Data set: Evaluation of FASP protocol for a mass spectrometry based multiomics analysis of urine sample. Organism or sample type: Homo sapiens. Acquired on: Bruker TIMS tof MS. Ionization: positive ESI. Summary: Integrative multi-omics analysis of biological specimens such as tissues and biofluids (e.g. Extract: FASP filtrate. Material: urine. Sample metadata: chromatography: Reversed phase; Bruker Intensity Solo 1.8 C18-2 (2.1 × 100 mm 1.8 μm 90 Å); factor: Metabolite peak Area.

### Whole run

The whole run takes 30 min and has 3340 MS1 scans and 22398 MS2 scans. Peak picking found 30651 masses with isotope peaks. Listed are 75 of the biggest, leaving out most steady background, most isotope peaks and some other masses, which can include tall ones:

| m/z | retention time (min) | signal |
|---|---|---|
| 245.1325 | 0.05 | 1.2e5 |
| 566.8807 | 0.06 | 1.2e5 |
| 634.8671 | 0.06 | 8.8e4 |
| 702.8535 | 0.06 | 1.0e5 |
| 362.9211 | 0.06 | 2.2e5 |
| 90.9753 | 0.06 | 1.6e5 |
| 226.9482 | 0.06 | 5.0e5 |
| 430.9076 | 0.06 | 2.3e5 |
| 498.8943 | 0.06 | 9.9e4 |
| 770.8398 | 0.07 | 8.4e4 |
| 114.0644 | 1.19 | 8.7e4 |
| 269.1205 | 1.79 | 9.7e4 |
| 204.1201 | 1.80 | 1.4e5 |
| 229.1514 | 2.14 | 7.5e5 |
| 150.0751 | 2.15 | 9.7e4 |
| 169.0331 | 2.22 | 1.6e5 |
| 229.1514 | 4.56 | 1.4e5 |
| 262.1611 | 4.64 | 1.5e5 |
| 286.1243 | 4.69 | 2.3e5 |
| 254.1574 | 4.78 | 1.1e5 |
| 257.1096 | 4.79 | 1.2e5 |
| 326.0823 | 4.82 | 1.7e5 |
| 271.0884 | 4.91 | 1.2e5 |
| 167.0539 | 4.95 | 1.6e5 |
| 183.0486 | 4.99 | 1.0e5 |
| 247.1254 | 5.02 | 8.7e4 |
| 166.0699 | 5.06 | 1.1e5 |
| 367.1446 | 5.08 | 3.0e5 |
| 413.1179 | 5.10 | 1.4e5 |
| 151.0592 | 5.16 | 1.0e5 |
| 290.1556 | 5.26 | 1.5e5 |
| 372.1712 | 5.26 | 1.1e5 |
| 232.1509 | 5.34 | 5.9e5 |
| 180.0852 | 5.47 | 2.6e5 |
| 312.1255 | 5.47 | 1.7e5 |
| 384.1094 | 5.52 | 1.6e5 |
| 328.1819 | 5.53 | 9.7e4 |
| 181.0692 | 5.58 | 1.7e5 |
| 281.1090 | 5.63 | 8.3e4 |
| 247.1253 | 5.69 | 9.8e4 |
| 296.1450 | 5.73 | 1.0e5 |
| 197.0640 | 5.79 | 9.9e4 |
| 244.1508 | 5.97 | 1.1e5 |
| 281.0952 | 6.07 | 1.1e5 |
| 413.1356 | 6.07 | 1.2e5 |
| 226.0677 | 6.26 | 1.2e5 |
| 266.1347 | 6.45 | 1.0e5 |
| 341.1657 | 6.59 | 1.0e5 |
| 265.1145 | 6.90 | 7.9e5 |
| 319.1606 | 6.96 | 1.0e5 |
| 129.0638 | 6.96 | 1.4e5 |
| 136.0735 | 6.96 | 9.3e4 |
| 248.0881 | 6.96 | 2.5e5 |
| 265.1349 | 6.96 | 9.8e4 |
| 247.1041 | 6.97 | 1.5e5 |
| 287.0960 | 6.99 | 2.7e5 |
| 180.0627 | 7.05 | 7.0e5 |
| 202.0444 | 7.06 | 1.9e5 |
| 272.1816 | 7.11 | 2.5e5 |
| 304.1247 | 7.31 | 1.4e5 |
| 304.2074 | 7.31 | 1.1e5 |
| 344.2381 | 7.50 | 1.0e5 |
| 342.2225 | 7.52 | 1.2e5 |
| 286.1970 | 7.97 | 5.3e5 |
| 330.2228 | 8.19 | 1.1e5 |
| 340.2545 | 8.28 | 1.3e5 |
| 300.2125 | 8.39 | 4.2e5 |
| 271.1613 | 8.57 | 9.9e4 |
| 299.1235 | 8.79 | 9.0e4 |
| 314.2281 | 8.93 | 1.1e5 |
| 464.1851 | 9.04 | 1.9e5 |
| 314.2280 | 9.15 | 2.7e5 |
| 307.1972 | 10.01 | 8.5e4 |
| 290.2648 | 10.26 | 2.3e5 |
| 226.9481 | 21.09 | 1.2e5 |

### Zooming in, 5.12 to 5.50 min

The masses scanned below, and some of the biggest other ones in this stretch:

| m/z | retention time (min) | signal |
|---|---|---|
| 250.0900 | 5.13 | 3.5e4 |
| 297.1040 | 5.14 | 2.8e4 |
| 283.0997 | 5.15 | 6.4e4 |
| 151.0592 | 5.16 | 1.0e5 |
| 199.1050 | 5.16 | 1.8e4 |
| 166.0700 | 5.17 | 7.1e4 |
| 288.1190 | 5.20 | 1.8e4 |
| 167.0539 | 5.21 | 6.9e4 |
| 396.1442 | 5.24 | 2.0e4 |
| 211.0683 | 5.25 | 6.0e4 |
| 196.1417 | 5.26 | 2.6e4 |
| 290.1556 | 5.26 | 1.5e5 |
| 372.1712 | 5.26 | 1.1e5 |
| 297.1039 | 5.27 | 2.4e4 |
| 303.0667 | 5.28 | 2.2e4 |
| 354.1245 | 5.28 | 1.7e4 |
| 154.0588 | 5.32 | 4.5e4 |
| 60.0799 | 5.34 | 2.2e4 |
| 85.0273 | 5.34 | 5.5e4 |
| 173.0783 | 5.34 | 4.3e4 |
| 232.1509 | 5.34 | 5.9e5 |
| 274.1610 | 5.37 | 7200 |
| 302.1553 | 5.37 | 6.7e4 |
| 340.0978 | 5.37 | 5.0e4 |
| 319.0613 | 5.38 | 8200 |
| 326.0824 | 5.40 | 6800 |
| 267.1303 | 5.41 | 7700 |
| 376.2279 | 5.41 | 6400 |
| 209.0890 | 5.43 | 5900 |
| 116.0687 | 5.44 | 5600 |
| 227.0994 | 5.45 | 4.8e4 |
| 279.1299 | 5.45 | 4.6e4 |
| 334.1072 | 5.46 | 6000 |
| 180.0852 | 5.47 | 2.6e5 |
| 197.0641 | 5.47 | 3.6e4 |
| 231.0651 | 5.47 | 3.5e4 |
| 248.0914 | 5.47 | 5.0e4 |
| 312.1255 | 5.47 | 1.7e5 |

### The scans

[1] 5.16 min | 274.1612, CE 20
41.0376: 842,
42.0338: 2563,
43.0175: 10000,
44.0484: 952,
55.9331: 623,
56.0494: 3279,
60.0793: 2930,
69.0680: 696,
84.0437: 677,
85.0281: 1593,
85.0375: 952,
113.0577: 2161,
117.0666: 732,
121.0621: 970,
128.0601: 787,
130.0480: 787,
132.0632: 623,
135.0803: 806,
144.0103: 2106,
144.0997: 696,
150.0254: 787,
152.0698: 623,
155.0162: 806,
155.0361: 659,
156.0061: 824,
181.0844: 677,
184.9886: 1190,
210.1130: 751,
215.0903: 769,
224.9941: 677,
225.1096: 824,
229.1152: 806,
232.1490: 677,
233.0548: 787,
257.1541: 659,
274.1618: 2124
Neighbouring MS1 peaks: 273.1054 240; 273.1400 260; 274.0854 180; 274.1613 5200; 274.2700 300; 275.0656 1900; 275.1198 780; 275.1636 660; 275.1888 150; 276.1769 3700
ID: Ion formula probably C13H24NO5+. This scan alone may not settle the call. Estimated probability 0.82.
Peaks:
- 274.1618: C13H24NO5+ (precursor)
- 225.1096: C12H17O4+
- 215.0903: C10H15O5+ loss of C3H9N
- 210.1130: C11H16NO3+
- 181.0844: C10H13O3+
- 144.0997: C7H14NO2+
- 135.0803: C9H11O+
- 132.0632: C5H10NO3+
- 130.0480: C5H8NO3+
- 113.0577: C6H9O2+
- 85.0281: C4H5O2+
- 84.0437: C4H6NO+
- 69.0680: C5H9+
- 60.0793: C3H10N+
- 56.0494: C3H6N+
- 44.0484: C2H6N+
- 43.0175: C2H3O+
- 42.0338: C2H4N+
- 41.0376: C3H5+

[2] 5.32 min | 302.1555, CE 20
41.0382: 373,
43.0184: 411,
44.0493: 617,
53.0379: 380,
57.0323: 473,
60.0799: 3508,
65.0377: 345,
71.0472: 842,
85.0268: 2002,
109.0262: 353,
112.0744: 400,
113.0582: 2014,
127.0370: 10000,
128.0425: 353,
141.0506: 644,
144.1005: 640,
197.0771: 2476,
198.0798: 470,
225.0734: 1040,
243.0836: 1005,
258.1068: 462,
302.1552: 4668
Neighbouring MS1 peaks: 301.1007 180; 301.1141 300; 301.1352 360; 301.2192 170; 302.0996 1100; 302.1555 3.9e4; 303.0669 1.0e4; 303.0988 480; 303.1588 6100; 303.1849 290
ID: Likely formula C14H23NO6 ([M+H]+, ion C14H24NO6+). Estimated probability 0.90. Class: Fatty Acyls.
Peaks:
- 302.1552: C14H24NO6+ (precursor)
- 243.0836: C11H15O6+ loss of C3H9N
- 225.0734: C11H13O5+
- 144.1005: C7H14NO2+
- 127.0370: C6H7O3+
- 113.0582: C6H9O2+
- 85.0268: C4H5O2+
- 71.0472: C4H7O+
- 60.0799: C3H10N+
- 57.0323: C3H5O+
- 44.0493: C2H6N+
- 43.0184: C2H3O+

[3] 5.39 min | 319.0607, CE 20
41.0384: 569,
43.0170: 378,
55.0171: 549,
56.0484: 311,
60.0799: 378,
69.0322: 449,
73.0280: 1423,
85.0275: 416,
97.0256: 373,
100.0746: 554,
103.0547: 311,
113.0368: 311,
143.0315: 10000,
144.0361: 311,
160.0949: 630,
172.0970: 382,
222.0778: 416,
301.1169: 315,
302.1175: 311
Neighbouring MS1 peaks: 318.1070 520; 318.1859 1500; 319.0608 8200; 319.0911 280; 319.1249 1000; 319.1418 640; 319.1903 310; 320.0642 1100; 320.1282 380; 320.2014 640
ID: Likely formula C12H14O10 ([M+H]+, ion C12H15O10+). This scan alone may not settle the call. Estimated probability 0.83.
Peaks:
- 143.0315: C6H7O4+
- 85.0275: C4H5O2+
- 73.0280: C3H5O2+
- 69.0322: C4H5O+
- 55.0171: C3H3O+
- 41.0384: C3H5+

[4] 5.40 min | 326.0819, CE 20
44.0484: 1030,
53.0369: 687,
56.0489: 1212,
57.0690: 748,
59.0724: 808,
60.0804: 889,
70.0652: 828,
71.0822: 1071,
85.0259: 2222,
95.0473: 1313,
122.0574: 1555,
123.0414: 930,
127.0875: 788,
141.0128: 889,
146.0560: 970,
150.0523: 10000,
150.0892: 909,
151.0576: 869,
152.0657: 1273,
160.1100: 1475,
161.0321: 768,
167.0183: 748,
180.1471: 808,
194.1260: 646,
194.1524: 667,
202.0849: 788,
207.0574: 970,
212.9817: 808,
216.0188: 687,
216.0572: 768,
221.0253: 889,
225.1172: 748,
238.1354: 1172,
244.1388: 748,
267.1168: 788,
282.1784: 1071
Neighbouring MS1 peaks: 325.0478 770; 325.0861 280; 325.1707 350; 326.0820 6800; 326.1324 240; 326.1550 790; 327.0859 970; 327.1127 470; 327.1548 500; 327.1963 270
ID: Precursor loses C6H8O6 to 150.0523. Small ions: 127.0875 C6H11N2O+, 70.0652 C4H8N+, 60.0804 C3H10N+, 57.0690 C4H9+, 56.0489 C3H6N+, 44.0484 C2H6N+. Tentative formulas, best first: C12H17NNaO8+ 0.26.

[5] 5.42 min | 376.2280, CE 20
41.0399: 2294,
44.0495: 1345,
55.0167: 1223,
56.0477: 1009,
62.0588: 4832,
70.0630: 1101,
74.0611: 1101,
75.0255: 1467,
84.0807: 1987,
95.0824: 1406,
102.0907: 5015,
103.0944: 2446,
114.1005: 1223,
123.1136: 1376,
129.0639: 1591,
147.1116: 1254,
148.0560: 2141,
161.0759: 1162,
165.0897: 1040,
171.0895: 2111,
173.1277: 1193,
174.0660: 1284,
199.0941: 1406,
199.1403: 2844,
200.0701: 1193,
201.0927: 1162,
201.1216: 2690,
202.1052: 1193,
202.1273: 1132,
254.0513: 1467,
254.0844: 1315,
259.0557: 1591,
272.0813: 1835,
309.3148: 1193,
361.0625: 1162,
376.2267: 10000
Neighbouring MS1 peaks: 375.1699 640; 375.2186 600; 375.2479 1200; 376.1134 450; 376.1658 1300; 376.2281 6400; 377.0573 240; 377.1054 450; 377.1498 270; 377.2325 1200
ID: Small ions: 84.0807 C5H10N+, 74.0611 C3H8NO+, 70.0630 C4H8N+, 62.0588 C2H8NO+, 56.0477 C3H6N+, 55.0167 C3H3O+, 44.0495 C2H6N+, 41.0399 C3H5+. Often a marker: 84.0807 (lysine or pipecolate immonium), 70.0630 (proline immonium); isomers are possible.

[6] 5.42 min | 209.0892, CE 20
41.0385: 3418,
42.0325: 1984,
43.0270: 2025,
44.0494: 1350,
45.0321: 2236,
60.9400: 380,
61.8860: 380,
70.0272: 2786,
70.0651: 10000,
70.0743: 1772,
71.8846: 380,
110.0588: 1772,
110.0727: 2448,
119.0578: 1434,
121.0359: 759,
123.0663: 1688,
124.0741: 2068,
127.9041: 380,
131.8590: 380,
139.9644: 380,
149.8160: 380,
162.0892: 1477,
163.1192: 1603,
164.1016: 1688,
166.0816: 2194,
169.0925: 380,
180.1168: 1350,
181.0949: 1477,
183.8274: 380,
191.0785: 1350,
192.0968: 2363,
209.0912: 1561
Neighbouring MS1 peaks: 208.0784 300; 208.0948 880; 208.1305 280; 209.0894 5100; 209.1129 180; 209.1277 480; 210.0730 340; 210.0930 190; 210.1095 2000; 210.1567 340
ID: Ion formula probably C10H13N2O3+. Another ion of the same compound would help confirm this. Estimated probability 0.64.
Peaks:
- 209.0912: C10H13N2O3+ (precursor)
- 191.0785: C10H11N2O2+ loss of H2O
- 181.0949: C9H13N2O2+ loss of CO
- 124.0741: C7H10NO+ loss of C3H3NO2
- 110.0588: C6H8NO+ loss of C4H5NO2
- 70.0651: C4H8N+
- 70.0272: C3H4NO+
- 45.0321: C2H5O+
- 44.0494: C2H6N+
- 42.0325: C2H4N+
- 41.0385: C3H5+

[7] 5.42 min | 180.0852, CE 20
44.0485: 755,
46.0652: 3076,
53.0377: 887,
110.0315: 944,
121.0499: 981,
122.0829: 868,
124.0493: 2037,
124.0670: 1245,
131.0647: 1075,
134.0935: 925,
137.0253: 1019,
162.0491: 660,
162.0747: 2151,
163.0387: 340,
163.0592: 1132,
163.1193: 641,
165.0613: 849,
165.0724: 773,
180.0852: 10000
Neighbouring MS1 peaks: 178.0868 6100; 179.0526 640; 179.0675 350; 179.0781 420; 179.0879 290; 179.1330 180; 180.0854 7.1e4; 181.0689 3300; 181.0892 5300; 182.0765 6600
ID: Ion formula C7H10N5O+; adduct and structure open. This scan alone may not settle the call.

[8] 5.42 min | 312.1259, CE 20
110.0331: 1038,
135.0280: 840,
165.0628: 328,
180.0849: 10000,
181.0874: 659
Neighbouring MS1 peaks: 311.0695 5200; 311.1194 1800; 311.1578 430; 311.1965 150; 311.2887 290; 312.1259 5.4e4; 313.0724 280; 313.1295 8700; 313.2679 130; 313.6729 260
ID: Likely N2,N2-Dimethylguanosine, CN(C)c1nc2c(ncn2C2OC(CO)C(O)C2O)c(=O)[nH]1 (C12H17N5O5, [M+H]+). Estimated probability 0.88. Class: Purine nucleosides.
Chance of each structure for C12H17N5O5 [M+H]+:
- N2,N2-Dimethylguanosine, CN(C)c1nc2c(ncn2C2OC(CO)C(O)C2O)c(=O)[nH]1, p=88%
- not listed, p=12%
Peaks:
- 180.0849: C6H14NO5+
- 110.0331: C4H4N3O+

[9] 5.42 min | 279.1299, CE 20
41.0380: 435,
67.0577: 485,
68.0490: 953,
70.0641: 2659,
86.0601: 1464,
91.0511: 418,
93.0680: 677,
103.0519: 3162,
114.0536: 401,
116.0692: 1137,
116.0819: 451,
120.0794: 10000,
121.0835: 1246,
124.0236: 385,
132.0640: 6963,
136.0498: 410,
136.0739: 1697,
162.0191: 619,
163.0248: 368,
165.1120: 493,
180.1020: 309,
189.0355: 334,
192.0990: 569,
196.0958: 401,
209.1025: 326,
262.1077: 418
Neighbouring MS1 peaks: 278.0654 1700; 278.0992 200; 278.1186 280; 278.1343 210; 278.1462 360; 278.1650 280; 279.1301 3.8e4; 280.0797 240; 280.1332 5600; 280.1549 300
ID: [M+H]+ of C14H18N2O4; a weak lead is NC(Cc1ccccc1)C(=O)N1CC(O)CC1C(=O)O or something close to it. Estimated probability 0.61. Class: Carboxylic acids and derivatives.
Peaks:
- 262.1077: C14H16NO4+ loss of NH3
- 196.0958: C10H14NO3+ loss of C4H5NO
- 192.0990: C11H14NO2+ loss of C3H5NO2
- 136.0739: C8H10NO+
- 132.0640: C5H10NO3+
- 120.0794: C8H10N+
- 116.0692: C5H10NO2+
- 114.0536: C5H8NO2+
- 103.0519: C8H7+
- 93.0680: C7H9+
- 91.0511: C2H7N2O2+
- 86.0601: C4H8NO+
- 70.0641: C4H8N+
- 68.0490: C4H6N+
- 41.0380: C3H5+

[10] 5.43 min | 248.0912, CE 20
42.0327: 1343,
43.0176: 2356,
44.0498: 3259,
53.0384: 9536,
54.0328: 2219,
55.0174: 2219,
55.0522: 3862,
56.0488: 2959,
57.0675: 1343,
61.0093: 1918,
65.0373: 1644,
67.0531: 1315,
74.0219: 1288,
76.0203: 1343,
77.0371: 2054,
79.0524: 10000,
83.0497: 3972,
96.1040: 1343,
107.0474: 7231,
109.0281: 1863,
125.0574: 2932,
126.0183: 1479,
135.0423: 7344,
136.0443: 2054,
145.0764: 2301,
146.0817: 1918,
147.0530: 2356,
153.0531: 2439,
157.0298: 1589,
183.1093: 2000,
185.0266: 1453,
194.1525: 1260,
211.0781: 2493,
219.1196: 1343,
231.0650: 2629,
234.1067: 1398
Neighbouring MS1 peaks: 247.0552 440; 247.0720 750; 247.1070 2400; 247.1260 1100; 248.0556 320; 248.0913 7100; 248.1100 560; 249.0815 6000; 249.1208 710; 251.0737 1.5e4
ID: Ion formula probably C10H18NO4S+. Estimated probability 0.61.
Peaks:
- 231.0650: C10H15O4S+ loss of NH3
- 185.0266: C8H9O3S+
- 157.0298: C7H9O2S+ loss of C3H9NO2
- 153.0531: C8H9O3+
- 146.0817: C6H12NO3+
- 135.0423: C8H7O2+
- 126.0183: C5H4NO3+
- 125.0574: C7H9O2+
- 109.0281: C6H5O2+
- 107.0474: C7H7O+
- 83.0497: C5H7O+
- 79.0524: C6H7+
- 77.0371: C6H5+
- 76.0203: C2H6NS+
- 74.0219: C2H4NO2+
- 67.0531: C5H7+
- 65.0373: C5H5+
- 61.0093: C2H5S+
- 56.0488: C3H6N+
- 55.0522: C4H7+
- 55.0174: C3H3O+
- 54.0328: C3H4N+
- 53.0384: C4H5+
- 44.0498: C2H6N+
- 43.0176: C2H3O+
- 42.0327: C2H4N+

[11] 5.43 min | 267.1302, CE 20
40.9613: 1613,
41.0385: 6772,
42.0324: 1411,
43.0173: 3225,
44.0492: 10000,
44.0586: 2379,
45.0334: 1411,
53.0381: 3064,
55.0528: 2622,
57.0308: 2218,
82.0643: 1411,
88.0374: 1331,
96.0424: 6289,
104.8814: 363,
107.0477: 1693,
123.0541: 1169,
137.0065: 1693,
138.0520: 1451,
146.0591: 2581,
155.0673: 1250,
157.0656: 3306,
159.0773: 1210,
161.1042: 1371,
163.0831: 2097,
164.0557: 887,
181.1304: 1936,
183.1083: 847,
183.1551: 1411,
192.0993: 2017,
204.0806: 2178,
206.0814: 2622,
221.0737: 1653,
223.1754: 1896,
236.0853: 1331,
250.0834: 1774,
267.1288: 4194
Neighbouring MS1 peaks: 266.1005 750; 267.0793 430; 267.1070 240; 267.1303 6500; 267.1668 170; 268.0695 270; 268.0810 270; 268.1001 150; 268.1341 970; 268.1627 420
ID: Precursor loses C2H5NO2 to 192.0993, C3H2O3 to 181.1304. Small ions: 88.0374 C3H6NO2+, 55.0528 C4H7+, 45.0334 C2H5O+, 44.0492 C2H6N+, 43.0173 C2H3O+, 42.0324 C2H4N+, 41.0385 C3H5+. Tentative formulas, best first: C13H19N2O4+ 0.16.

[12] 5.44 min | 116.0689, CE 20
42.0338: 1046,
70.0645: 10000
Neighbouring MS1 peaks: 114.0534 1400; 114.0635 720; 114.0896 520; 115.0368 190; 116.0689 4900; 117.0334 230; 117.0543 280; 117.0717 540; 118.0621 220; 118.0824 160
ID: Likely formula C5H9NO2 ([M+H]+, ion C5H10NO2+). Estimated probability 0.77. Class: Carboxylic acids and derivatives.
Chance of each structure for C5H9NO2 [M+H]+:
- Proline, O=C(O)C1CCCN1, p=8%
- Allylglycine, C=CCC(N)C(=O)O, p=3%
- not listed, p=89%
Peaks:
- 70.0645: C4H8N+ loss of CH2O2
- 42.0338: C2H4N+ loss of C3H6O2

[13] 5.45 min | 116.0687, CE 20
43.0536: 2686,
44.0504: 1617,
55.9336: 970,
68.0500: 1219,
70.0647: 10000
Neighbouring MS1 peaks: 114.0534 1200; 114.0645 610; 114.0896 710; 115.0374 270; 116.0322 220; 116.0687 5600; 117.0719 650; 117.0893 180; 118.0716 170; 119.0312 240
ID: [M+H]+ of C5H9NO2; a weak lead is Proline, O=C(O)C1CCCN1 or something close to it. Estimated probability 0.55. Class: Carboxylic acids and derivatives.
Chance of each structure for C5H9NO2 [M+H]+:
- Proline, O=C(O)C1CCCN1, p=31%
- not listed, p=69%
Peaks:
- 70.0647: C4H8N+ loss of CH2O2
- 68.0500: C4H6N+ loss of CH4O2
- 44.0504: C2H6N+ loss of C3H4O2
- 43.0536: C3H7+ loss of C2H3NO2

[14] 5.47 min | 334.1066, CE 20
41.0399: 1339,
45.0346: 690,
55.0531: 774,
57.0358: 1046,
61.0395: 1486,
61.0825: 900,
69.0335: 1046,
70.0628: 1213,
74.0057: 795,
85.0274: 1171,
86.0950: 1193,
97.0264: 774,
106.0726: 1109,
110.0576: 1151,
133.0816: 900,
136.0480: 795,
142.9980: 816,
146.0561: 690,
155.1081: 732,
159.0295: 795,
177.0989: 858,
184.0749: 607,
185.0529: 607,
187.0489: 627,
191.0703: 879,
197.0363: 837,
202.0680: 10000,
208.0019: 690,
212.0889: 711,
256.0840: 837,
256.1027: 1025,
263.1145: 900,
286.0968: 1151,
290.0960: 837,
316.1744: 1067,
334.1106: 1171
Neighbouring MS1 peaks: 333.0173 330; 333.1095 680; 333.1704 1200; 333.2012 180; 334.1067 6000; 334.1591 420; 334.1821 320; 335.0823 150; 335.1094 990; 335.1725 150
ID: Comes out with scan 8, and the two masses fit one molecule, C12H17N5O5, as [M+H]+ there and [M+Na]+ here. Likely N2,N2-Dimethylguanosine, CN(C)c1nc2c(ncn2C2OC(CO)C(O)C2O)c(=O)[nH]1 (C12H17N5O5, [M+Na]+). Estimated probability 0.79. Class: Purine nucleosides. Another ion of the same compound would help confirm this.
Peaks:
- 334.1106: C12H17N5NaO5+ (precursor)
- 263.1145: C12H15N4O3+ loss of H2NNaO2
- 256.0840: C12H10N5O2+
- 142.9980: C5H3O5+
- 86.0950: C5H12N+
- 69.0335: C4H5O+
- 55.0531: C4H7+
- 45.0346: C2H5O+
- 41.0399: C3H5+

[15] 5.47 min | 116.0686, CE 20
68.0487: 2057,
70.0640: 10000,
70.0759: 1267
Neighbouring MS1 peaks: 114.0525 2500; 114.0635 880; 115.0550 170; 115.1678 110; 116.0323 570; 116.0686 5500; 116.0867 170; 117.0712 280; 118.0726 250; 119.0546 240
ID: Ion formula probably C5H10NO2+. May be an in-source fragment. Estimated probability 0.60.
Peaks:
- 70.0640: C4H8N+ loss of CH2O2
- 68.0487: C4H6N+ loss of CH4O2

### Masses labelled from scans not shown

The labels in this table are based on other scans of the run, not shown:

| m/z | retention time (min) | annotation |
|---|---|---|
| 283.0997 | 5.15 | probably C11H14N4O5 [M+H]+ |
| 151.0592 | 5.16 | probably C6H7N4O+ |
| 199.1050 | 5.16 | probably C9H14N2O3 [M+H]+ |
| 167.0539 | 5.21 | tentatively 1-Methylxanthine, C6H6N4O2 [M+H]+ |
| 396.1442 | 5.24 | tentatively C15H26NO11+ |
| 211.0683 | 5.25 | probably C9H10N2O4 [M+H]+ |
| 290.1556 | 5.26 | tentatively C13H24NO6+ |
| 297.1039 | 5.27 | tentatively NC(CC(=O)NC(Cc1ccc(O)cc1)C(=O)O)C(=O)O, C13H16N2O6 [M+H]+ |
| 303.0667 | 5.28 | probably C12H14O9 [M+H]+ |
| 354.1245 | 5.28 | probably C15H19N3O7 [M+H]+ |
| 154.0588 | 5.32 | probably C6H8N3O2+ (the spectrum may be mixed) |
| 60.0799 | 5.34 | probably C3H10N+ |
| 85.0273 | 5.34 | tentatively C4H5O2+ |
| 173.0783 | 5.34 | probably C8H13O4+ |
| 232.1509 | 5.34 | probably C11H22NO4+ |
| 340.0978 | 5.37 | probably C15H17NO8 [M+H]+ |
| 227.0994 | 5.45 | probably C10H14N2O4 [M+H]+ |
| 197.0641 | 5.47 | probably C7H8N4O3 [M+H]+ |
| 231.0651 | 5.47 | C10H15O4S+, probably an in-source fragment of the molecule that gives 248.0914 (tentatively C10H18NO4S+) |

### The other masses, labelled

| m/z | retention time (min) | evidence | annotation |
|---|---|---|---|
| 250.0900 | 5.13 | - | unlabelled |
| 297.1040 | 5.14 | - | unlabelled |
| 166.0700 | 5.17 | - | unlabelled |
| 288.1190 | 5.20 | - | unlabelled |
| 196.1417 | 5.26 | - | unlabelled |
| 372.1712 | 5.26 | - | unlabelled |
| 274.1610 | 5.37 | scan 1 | tentatively C13H24NO5+ |
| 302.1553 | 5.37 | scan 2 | probably C14H23NO6 [M+H]+ |
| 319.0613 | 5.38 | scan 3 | probably C12H14O10 [M+H]+ |
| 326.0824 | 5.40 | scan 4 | unlabelled |
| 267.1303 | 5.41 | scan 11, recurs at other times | unlabelled (perhaps background, or a peak's tail) |
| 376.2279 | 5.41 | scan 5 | unlabelled |
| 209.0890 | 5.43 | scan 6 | tentatively C10H13N2O3+ |
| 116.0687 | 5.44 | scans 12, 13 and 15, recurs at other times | tentatively Proline or an isomer, C5H9NO2 [M+H]+ (perhaps background, or a peak's tail) |
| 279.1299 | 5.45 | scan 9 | tentatively NC(Cc1ccccc1)C(=O)N1CC(O)CC1C(=O)O or an isomer, C14H18N2O4 [M+H]+ |
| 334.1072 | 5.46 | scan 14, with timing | probably [M+Na]+ of the molecule that gives 312.1255 (likely N2,N2-Dimethylguanosine) |
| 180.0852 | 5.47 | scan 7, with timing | C7H10N5O+, probably an in-source fragment of the molecule that gives 312.1255 (likely N2,N2-Dimethylguanosine) |
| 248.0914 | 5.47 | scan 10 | tentatively C10H18NO4S+ |
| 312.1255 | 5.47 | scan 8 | likely N2,N2-Dimethylguanosine, C12H17N5O5 [M+H]+ |

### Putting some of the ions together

- At 5.47 min, 3 masses probably come from one molecule, likely N2,N2-Dimethylguanosine (C12H17N5O5): 312.1255 [M+H]+, 334.1072 [M+Na]+ and 180.0852 fragment.